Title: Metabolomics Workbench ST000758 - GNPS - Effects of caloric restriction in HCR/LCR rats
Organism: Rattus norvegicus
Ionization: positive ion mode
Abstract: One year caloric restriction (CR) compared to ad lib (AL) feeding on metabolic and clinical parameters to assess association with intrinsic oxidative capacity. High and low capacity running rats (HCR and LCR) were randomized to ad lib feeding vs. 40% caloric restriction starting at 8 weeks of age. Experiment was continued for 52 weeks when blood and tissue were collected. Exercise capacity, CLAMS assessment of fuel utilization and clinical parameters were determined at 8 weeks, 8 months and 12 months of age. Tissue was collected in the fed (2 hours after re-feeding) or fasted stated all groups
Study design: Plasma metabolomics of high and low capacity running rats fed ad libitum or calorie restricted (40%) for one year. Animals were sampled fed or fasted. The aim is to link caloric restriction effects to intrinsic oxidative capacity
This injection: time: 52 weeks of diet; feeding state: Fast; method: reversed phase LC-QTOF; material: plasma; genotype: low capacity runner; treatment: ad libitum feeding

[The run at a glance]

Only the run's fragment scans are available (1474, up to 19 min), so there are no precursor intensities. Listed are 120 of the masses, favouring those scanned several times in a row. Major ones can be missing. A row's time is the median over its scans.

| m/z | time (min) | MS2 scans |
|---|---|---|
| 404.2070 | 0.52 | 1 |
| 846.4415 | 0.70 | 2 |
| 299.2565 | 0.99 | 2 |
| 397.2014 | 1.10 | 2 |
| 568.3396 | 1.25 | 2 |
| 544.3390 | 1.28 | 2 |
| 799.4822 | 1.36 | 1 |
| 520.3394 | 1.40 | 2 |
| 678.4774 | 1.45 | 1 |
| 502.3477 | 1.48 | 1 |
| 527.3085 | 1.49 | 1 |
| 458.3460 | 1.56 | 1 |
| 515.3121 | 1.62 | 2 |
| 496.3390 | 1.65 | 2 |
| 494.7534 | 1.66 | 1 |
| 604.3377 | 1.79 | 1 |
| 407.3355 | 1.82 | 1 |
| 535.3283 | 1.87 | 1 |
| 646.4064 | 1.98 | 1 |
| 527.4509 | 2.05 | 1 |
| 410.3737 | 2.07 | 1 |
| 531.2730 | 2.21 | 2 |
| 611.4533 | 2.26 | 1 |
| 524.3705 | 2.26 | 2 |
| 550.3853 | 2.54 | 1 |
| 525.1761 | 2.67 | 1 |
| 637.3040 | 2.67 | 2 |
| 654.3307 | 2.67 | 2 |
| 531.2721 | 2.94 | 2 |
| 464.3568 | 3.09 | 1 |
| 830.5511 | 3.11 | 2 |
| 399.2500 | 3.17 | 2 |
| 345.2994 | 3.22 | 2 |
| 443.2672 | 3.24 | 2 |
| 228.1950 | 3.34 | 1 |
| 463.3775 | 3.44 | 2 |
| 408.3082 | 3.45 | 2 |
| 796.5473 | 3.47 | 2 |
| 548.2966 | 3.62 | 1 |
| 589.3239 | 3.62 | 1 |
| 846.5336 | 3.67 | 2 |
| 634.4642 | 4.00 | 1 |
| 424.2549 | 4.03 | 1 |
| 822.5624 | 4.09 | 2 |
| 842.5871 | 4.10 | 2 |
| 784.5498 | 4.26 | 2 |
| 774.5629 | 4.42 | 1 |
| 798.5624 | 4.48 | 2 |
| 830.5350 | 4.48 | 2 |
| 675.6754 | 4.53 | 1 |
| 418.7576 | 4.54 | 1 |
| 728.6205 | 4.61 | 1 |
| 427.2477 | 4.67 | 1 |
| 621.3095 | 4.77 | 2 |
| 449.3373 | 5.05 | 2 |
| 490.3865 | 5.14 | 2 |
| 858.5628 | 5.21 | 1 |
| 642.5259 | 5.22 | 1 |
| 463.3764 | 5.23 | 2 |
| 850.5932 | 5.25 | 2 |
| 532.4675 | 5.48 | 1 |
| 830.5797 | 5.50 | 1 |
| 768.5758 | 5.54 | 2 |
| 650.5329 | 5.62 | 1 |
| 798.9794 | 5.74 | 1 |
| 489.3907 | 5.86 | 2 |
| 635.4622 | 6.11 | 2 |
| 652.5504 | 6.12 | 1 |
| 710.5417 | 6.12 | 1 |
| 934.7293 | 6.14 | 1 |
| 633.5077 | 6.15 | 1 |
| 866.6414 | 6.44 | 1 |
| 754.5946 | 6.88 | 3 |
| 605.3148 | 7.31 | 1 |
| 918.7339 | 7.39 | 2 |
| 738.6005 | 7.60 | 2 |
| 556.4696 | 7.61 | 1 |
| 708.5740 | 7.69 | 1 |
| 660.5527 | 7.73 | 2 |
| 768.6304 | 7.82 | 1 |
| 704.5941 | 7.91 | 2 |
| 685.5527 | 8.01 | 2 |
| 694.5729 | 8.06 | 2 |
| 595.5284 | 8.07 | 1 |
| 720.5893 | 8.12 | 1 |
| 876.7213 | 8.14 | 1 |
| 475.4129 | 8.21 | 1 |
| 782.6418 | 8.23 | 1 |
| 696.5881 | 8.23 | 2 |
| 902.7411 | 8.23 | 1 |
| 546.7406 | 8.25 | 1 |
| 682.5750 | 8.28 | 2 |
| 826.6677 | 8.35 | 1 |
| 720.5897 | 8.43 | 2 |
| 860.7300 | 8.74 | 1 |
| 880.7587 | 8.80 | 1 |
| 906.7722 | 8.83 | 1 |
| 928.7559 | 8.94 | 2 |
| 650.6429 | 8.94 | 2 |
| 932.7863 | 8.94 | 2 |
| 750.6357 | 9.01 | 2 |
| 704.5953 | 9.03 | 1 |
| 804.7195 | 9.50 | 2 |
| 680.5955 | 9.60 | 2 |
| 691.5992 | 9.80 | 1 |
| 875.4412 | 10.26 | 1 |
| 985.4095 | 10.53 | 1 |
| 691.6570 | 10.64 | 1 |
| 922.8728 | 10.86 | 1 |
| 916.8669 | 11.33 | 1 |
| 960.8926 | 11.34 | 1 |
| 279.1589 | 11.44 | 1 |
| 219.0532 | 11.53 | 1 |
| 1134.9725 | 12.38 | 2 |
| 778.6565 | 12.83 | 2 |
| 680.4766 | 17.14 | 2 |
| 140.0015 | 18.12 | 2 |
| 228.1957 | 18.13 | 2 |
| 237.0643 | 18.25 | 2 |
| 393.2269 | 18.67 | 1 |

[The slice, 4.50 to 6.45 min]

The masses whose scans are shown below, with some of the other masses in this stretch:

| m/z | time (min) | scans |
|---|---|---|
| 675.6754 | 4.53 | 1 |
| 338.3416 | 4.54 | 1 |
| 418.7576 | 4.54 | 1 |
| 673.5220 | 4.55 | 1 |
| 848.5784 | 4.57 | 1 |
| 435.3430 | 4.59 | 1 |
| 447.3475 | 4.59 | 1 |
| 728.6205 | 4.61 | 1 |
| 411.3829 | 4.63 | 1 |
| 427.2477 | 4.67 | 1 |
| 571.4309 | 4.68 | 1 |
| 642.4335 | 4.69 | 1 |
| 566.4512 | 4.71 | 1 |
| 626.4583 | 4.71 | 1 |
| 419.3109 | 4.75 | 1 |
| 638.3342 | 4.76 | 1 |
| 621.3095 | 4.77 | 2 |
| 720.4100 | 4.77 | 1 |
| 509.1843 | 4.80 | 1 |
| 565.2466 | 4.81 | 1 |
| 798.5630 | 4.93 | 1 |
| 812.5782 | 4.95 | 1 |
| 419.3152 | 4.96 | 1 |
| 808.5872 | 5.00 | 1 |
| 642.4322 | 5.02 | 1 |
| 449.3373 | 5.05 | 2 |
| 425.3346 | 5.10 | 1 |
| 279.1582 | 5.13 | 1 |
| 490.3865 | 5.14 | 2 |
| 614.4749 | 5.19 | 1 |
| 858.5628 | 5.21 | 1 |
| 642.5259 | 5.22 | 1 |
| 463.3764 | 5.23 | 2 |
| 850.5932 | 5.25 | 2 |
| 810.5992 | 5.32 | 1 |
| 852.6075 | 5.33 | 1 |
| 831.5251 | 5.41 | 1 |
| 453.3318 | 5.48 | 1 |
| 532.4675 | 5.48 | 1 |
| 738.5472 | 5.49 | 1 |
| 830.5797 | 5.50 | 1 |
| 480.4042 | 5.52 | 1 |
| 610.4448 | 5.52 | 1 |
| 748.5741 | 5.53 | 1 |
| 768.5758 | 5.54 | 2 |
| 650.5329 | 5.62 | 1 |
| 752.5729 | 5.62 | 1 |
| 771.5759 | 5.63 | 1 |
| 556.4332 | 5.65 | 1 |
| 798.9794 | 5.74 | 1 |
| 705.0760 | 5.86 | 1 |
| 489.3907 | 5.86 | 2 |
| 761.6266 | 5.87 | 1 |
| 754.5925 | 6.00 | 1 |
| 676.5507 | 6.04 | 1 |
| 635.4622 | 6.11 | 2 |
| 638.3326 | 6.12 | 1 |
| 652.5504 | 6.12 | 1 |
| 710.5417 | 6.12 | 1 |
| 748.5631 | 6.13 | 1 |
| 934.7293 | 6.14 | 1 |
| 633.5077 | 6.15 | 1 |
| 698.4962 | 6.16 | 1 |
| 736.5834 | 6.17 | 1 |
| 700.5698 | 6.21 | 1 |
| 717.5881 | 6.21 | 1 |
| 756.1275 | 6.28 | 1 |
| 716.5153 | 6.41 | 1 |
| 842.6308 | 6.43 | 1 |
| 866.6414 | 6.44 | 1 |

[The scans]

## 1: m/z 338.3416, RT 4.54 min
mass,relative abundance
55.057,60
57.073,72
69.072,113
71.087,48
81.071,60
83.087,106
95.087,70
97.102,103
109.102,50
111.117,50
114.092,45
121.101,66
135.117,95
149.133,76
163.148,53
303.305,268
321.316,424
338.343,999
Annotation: Probably FA 22:1 amide, C22H43NO, as [M+H]+. Estimated probability 0.79.
Peak formulas, by exact mass:
  97.102: C7H13+
  109.102: C8H13+
  111.117: C8H15+
  114.092: C6H12NO+
  121.101: C9H13+
  135.117: C10H15+
  149.133: C11H17+
  163.148: C12H19+
  303.305: C22H39+ (loss of H2O + NH3)
  321.316: C22H41O+ (loss of NH3)
  338.343: C22H44NO+ (precursor)

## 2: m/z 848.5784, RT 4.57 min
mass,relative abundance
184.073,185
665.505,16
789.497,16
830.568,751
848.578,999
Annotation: Probably PC 40:7;O, C48H82NO9P, as [M+H]+. A better scan would help confirm this. Estimated probability 0.79.
Peak formulas, by exact mass:
  184.073: C5H15NO4P+
  830.568: C48H81NO8P+ (loss of H2O)
  848.578: C48H83NO9P+ (precursor)

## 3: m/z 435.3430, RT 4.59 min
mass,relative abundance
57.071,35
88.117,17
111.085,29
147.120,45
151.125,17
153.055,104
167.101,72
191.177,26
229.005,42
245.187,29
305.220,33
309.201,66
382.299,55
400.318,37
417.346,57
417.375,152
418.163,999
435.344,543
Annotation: Ion formula probably C27H47O4+. A better scan would help confirm this.

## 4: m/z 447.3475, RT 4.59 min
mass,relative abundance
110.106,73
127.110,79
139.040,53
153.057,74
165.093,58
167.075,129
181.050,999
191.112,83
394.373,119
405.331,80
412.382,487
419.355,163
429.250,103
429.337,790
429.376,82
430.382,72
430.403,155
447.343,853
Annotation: Losses from the precursor: CO to 419.355.

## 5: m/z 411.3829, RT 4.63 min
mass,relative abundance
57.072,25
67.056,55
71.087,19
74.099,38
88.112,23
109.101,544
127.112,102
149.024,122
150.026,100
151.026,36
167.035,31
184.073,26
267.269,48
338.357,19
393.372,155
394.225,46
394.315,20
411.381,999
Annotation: Ranked ion formulas (unconfirmed): C26H51O3+, score 0.94. Assuming C26H51O3+: fragments: 393.372 C26H49O2+, 267.269 C18H35O+, 127.112 C8H15O+, 109.101 C8H13+.

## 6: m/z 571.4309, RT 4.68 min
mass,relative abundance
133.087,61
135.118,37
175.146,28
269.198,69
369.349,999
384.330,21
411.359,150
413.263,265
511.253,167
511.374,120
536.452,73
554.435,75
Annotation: Ion formula probably C36H59O5+. A better scan would help confirm this.

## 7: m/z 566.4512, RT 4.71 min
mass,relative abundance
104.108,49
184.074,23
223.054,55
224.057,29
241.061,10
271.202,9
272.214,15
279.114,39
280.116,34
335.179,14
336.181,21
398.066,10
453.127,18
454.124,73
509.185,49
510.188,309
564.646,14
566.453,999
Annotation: Ion formula probably C30H65NO6P+.

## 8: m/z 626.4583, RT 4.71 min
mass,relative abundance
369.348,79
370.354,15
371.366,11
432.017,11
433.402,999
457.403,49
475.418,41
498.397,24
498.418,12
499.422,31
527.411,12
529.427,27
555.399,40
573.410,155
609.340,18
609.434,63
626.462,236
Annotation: Likely formula C35H60O8 ([M+NH4]+, ion C35H64NO8+). Estimated probability 0.81.
Chance of each structure for C35H60O8 [M+NH4]+:
  14% CCCCCCCCCCCCCCCCCCCCCCCc1cc(O)cc(OC2OC(C(=O)O)C(O)C(O)C2O)c1 (in silico)
  3% CCCCCCCCCCCCCCCCCCCCCc1cc(OC)c(C)c(OC2OC(C(=O)O)C(O)C(O)C2O)c1 (in silico)
  83% something else
Peak formulas, by exact mass:
  433.402: C29H53O2+
  457.403: C31H53O2+
  609.434: C35H61O8+ (loss of NH3)
  626.462: C35H64NO8+ (precursor)

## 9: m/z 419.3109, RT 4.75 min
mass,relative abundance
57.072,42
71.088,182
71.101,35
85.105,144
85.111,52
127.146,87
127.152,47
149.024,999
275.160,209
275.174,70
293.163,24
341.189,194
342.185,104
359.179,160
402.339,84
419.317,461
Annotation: Ion formula probably C24H44NaO4+.

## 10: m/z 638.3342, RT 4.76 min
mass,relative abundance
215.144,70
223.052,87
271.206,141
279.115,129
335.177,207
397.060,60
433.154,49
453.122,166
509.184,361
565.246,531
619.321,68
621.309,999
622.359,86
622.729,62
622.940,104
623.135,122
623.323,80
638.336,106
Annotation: Ion formula probably C33H54NO7P2+. Estimated probability 0.59.
Chance of each structure for C33H50O7P2 [M+NH4]+:
  38% CC(C)(C)c1ccc(OP2OCC3(CO2)COP(=O)(Oc2ccc(C(C)(C)C)cc2C(C)(C)C)OC3)c(C(C)(C)C)c1
  62% something else
Peak formulas, by exact mass:
  215.144: C15H19O+
  223.052: C11H12O3P+
  271.206: C19H27O+
  279.115: C15H20O3P+
  397.060: C17H19O7P2+
  433.154: C19H31O7P2+
  453.122: C21H27O7P2+
  509.184: C25H35O7P2+
  565.246: C29H43O7P2+ (loss of C4H11N)
  621.309: C33H51O7P2+ (loss of NH3)
  638.336: C33H54NO7P2+ (precursor)

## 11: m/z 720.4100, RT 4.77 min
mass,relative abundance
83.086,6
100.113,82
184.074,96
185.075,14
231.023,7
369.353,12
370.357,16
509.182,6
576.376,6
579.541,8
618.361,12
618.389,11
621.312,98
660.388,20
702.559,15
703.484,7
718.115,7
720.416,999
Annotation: Small ions: 100.113 C6H14N+, 83.086 C6H11+.

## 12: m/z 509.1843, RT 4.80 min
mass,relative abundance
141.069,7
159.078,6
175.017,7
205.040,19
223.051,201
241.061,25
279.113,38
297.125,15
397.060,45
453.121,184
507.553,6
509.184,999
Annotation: Reads as metal adduct ion. Estimated probability 0.66.

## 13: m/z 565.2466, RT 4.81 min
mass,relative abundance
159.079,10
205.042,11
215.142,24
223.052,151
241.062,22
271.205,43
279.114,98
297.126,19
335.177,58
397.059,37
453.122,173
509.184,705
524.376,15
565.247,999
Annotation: Ion formula probably C29H43O7P2+. Estimated probability 0.58.
Peak formulas, by exact mass:
  223.052: C11H12O3P+
  271.205: C19H27O+
  279.114: C15H20O3P+
  397.059: C17H19O7P2+
  453.122: C21H27O7P2+
  509.184: C25H35O7P2+ (loss of C4H8)
  565.247: C29H43O7P2+ (precursor)

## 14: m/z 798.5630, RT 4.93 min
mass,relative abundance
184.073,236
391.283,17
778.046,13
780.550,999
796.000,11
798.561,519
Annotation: Likely formula C44H80NO9P ([M+H]+, ion C44H81NO9P+). Estimated probability 0.90. Class: Glycerophospholipids.
Peak formulas, by exact mass:
  184.073: C5H15NO4P+
  780.550: C44H79NO8P+ (loss of H2O)
  798.561: C44H81NO9P+ (precursor)

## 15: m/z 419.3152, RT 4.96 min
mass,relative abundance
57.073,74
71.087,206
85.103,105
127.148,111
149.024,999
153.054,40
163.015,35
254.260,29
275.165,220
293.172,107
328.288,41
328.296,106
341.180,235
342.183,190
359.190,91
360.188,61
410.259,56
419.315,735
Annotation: Tentatively Diisononyl phthalate, CC(C)CCCCCCOC(=O)c1ccccc1C(=O)OCCCCCCC(C)C or a related isomer (C26H42O4, [M+H]+). Estimated probability 0.59. Class: Benzene and substituted derivatives. A better scan would help confirm this.
Chance of each structure for C26H42O4 [M+H]+:
  36% Diisononyl phthalate, CC(C)CCCCCCOC(=O)c1ccccc1C(=O)OCCCCCCC(C)C
  8% Bis(3,5,5-trimethylhexyl) phthalate, CC(CCOC(=O)c1ccccc1C(=O)OCCC(C)CC(C)(C)C)CC(C)(C)C
  3% Dinonyl phthalate, CCCCCCCCCOC(=O)c1ccccc1C(=O)OCCCCCCCCC
  3% bis(3,4,4-trimethylhexyl) benzene-1,2-dicarboxylate, CCC(C)(C)C(C)CCOC(=O)c1ccccc1C(=O)OCCC(C)C(C)(C)CC
  3% bis(4,5,5-trimethylhexyl) benzene-1,2-dicarboxylate, CC(CCCOC(=O)c1ccccc1C(=O)OCCCC(C)C(C)(C)C)C(C)(C)C
  47% something else
Peak formulas, by exact mass:
  127.148: C9H19+
  149.024: C8H5O3+
  275.165: C17H23O3+
  419.315: C26H43O4+ (precursor)

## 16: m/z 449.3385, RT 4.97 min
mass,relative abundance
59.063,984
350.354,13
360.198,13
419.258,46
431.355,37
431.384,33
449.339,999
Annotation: Ion formula probably C29H46NaO2+. Another ion of the same compound would help confirm this.

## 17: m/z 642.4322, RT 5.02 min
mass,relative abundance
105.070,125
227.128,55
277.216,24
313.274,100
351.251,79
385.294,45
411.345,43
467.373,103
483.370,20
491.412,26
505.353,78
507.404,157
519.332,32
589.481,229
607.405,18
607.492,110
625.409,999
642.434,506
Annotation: Losses from the precursor: NH3 to 625.409. Small ions: 105.070 C8H9+. Ranked ion formulas (unconfirmed): C38H60NO7+, score 0.28.

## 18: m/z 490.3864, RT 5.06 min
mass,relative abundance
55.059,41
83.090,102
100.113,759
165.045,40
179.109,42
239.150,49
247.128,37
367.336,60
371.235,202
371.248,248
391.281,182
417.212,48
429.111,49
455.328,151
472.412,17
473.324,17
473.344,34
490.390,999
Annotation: Ion formula C30H52NO4+; adduct and structure open. A better scan would help confirm this.

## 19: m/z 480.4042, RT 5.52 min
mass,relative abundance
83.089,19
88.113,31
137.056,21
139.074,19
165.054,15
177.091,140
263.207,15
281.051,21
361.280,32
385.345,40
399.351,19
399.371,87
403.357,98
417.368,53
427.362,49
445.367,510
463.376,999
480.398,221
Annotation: Ion formula probably C29H54NO4+. Another ion of the same compound would help confirm this.

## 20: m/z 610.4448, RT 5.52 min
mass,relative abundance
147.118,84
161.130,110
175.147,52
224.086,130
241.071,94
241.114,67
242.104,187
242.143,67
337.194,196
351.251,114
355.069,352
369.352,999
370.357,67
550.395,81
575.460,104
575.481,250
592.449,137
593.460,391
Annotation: Ion formula probably C38H60NO5+.

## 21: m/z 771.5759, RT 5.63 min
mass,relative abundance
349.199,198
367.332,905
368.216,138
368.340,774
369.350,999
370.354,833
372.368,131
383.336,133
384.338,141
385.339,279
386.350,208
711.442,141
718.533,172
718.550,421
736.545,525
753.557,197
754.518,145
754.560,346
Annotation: Losses from the precursor: H2O + NH3 to 736.545.

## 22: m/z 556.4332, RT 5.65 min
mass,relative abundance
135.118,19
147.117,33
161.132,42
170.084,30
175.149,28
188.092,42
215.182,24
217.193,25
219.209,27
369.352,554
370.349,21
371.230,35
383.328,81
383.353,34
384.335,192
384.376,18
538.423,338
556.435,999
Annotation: Losses from the precursor: H2O to 538.423. Small ions: 161.132 C12H17+, 147.117 C11H15+. Ranked ion formulas (unconfirmed): C33H59NNaO4+, score 0.08.

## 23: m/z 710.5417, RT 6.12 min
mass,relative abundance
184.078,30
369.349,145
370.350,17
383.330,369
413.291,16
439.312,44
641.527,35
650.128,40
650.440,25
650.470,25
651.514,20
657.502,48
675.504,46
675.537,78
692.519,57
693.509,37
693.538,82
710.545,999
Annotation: Ion formula probably C39H78NNaO6P+. Another ion of the same compound would help confirm this. Estimated probability 0.62.
Peak formulas, by exact mass:
  651.514: C39H72O5P+
  710.545: C39H78NNaO6P+ (precursor)

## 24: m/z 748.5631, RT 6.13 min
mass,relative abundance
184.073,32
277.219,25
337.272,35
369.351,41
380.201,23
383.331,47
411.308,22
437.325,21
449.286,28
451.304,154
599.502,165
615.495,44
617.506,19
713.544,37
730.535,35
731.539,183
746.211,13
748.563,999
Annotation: Losses from the precursor: NH3 to 731.539. Ranked ion formulas (unconfirmed): C43H78N3O5S+, score 0.10.

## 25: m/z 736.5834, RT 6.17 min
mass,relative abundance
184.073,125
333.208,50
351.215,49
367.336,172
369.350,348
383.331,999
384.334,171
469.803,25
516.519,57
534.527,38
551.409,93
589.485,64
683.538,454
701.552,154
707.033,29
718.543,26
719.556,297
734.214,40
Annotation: Ion formula probably C47H78NO5+. Estimated probability 0.81.
Peak formulas, by exact mass:
  333.208: C20H29O4+
  367.336: C27H43+
  369.350: C27H45+
  383.331: C27H43O+
  551.409: C36H55O4+
  589.485: C37H65O5+
  683.538: C47H71O3+ (loss of 2 H2O + NH3)
  701.552: C47H73O4+ (loss of H2O + NH3)

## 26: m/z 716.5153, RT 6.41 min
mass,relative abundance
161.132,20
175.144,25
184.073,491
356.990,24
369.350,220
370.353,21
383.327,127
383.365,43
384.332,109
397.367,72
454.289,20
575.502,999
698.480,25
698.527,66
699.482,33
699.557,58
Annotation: Ion formula C39H75NO8P+; adduct and structure open. Estimated probability 0.95.
Peak formulas, by exact mass:
  184.073: C5H15NO4P+
  369.350: C27H45+
  397.367: C25H49O3+
  575.502: C37H67O4+

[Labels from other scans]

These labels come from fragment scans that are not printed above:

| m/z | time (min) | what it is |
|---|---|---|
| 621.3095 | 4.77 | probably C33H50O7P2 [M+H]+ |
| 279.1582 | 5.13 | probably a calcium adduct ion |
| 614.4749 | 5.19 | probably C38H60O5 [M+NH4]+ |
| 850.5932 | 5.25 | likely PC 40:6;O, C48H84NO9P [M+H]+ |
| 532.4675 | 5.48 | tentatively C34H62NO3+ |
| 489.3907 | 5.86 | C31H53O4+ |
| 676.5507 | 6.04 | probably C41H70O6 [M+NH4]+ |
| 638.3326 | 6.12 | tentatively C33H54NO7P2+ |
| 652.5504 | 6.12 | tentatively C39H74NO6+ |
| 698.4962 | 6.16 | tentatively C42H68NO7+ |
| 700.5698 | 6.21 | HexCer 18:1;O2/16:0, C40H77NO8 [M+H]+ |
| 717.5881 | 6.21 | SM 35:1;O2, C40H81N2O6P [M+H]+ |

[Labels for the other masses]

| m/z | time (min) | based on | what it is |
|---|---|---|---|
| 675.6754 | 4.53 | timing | probably [2M+H]+ of the molecule that gives 338.3416 (likely FA 22:1 amide), usually a lab contaminant |
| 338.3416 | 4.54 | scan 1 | likely FA 22:1 amide, C22H43NO [M+H]+, usually a lab contaminant |
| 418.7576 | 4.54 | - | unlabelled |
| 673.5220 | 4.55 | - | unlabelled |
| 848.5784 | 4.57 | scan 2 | likely PC 40:7;O, C48H82NO9P [M+H]+ |
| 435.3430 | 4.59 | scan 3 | tentatively C27H47O4+ |
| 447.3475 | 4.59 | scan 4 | unlabelled |
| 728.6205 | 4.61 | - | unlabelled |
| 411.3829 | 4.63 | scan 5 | unlabelled |
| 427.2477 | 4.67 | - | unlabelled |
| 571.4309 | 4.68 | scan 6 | tentatively C36H59O5+ |
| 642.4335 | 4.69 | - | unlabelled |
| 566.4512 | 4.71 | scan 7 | tentatively C30H65NO6P+ |
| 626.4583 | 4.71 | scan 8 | probably C35H60O8 [M+NH4]+ |
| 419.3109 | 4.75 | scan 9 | tentatively C24H44NaO4+ |
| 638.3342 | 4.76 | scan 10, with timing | probably [M+NH4]+ of the molecule that gives 621.3095 (C33H50O7P2) |
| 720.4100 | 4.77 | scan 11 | unlabelled |
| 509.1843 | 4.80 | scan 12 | probably a metal adduct ion |
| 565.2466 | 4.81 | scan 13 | tentatively C29H43O7P2+ |
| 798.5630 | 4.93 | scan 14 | probably C44H80NO9P [M+H]+ |
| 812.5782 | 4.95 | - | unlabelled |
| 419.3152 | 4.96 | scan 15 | tentatively Diisononyl phthalate or an isomer, C26H42O4 [M+H]+, usually a lab contaminant |
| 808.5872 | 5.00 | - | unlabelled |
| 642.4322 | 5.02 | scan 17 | unlabelled |
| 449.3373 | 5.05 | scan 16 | tentatively C29H46NaO2+ |
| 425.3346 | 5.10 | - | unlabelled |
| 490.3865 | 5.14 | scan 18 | probably C30H52NO4+ |
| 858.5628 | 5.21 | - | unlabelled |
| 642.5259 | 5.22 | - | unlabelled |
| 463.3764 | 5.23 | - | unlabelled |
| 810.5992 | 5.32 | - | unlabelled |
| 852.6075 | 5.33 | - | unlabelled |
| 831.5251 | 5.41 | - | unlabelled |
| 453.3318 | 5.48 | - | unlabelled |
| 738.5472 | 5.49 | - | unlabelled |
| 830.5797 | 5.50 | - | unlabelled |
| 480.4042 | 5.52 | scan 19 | tentatively C29H54NO4+ |
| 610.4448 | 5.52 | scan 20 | tentatively C38H60NO5+ |
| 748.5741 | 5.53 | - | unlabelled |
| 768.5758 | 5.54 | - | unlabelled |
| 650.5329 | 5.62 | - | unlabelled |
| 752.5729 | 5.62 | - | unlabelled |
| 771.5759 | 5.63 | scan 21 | unlabelled |
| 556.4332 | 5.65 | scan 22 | unlabelled |
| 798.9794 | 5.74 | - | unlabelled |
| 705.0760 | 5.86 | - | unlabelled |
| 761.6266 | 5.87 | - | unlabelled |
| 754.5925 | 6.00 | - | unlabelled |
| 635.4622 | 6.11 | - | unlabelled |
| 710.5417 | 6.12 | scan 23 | tentatively C39H78NNaO6P+ |
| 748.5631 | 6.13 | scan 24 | unlabelled |
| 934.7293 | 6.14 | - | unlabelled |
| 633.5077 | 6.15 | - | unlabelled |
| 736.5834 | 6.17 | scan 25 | tentatively C47H78NO5+ |
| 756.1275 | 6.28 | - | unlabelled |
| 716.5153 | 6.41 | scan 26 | C39H75NO8P+ |
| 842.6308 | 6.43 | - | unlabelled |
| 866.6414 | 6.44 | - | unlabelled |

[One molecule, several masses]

- At 4.54 min, 2 masses probably come from one molecule, likely FA 22:1 amide (C22H43NO), usually a lab contaminant: 338.3416 [M+H]+ and 675.6754 [2M+H]+.
- At 4.77 min, 2 masses probably come from one molecule, C33H50O7P2: 621.3095 [M+H]+ and 638.3342 [M+NH4]+.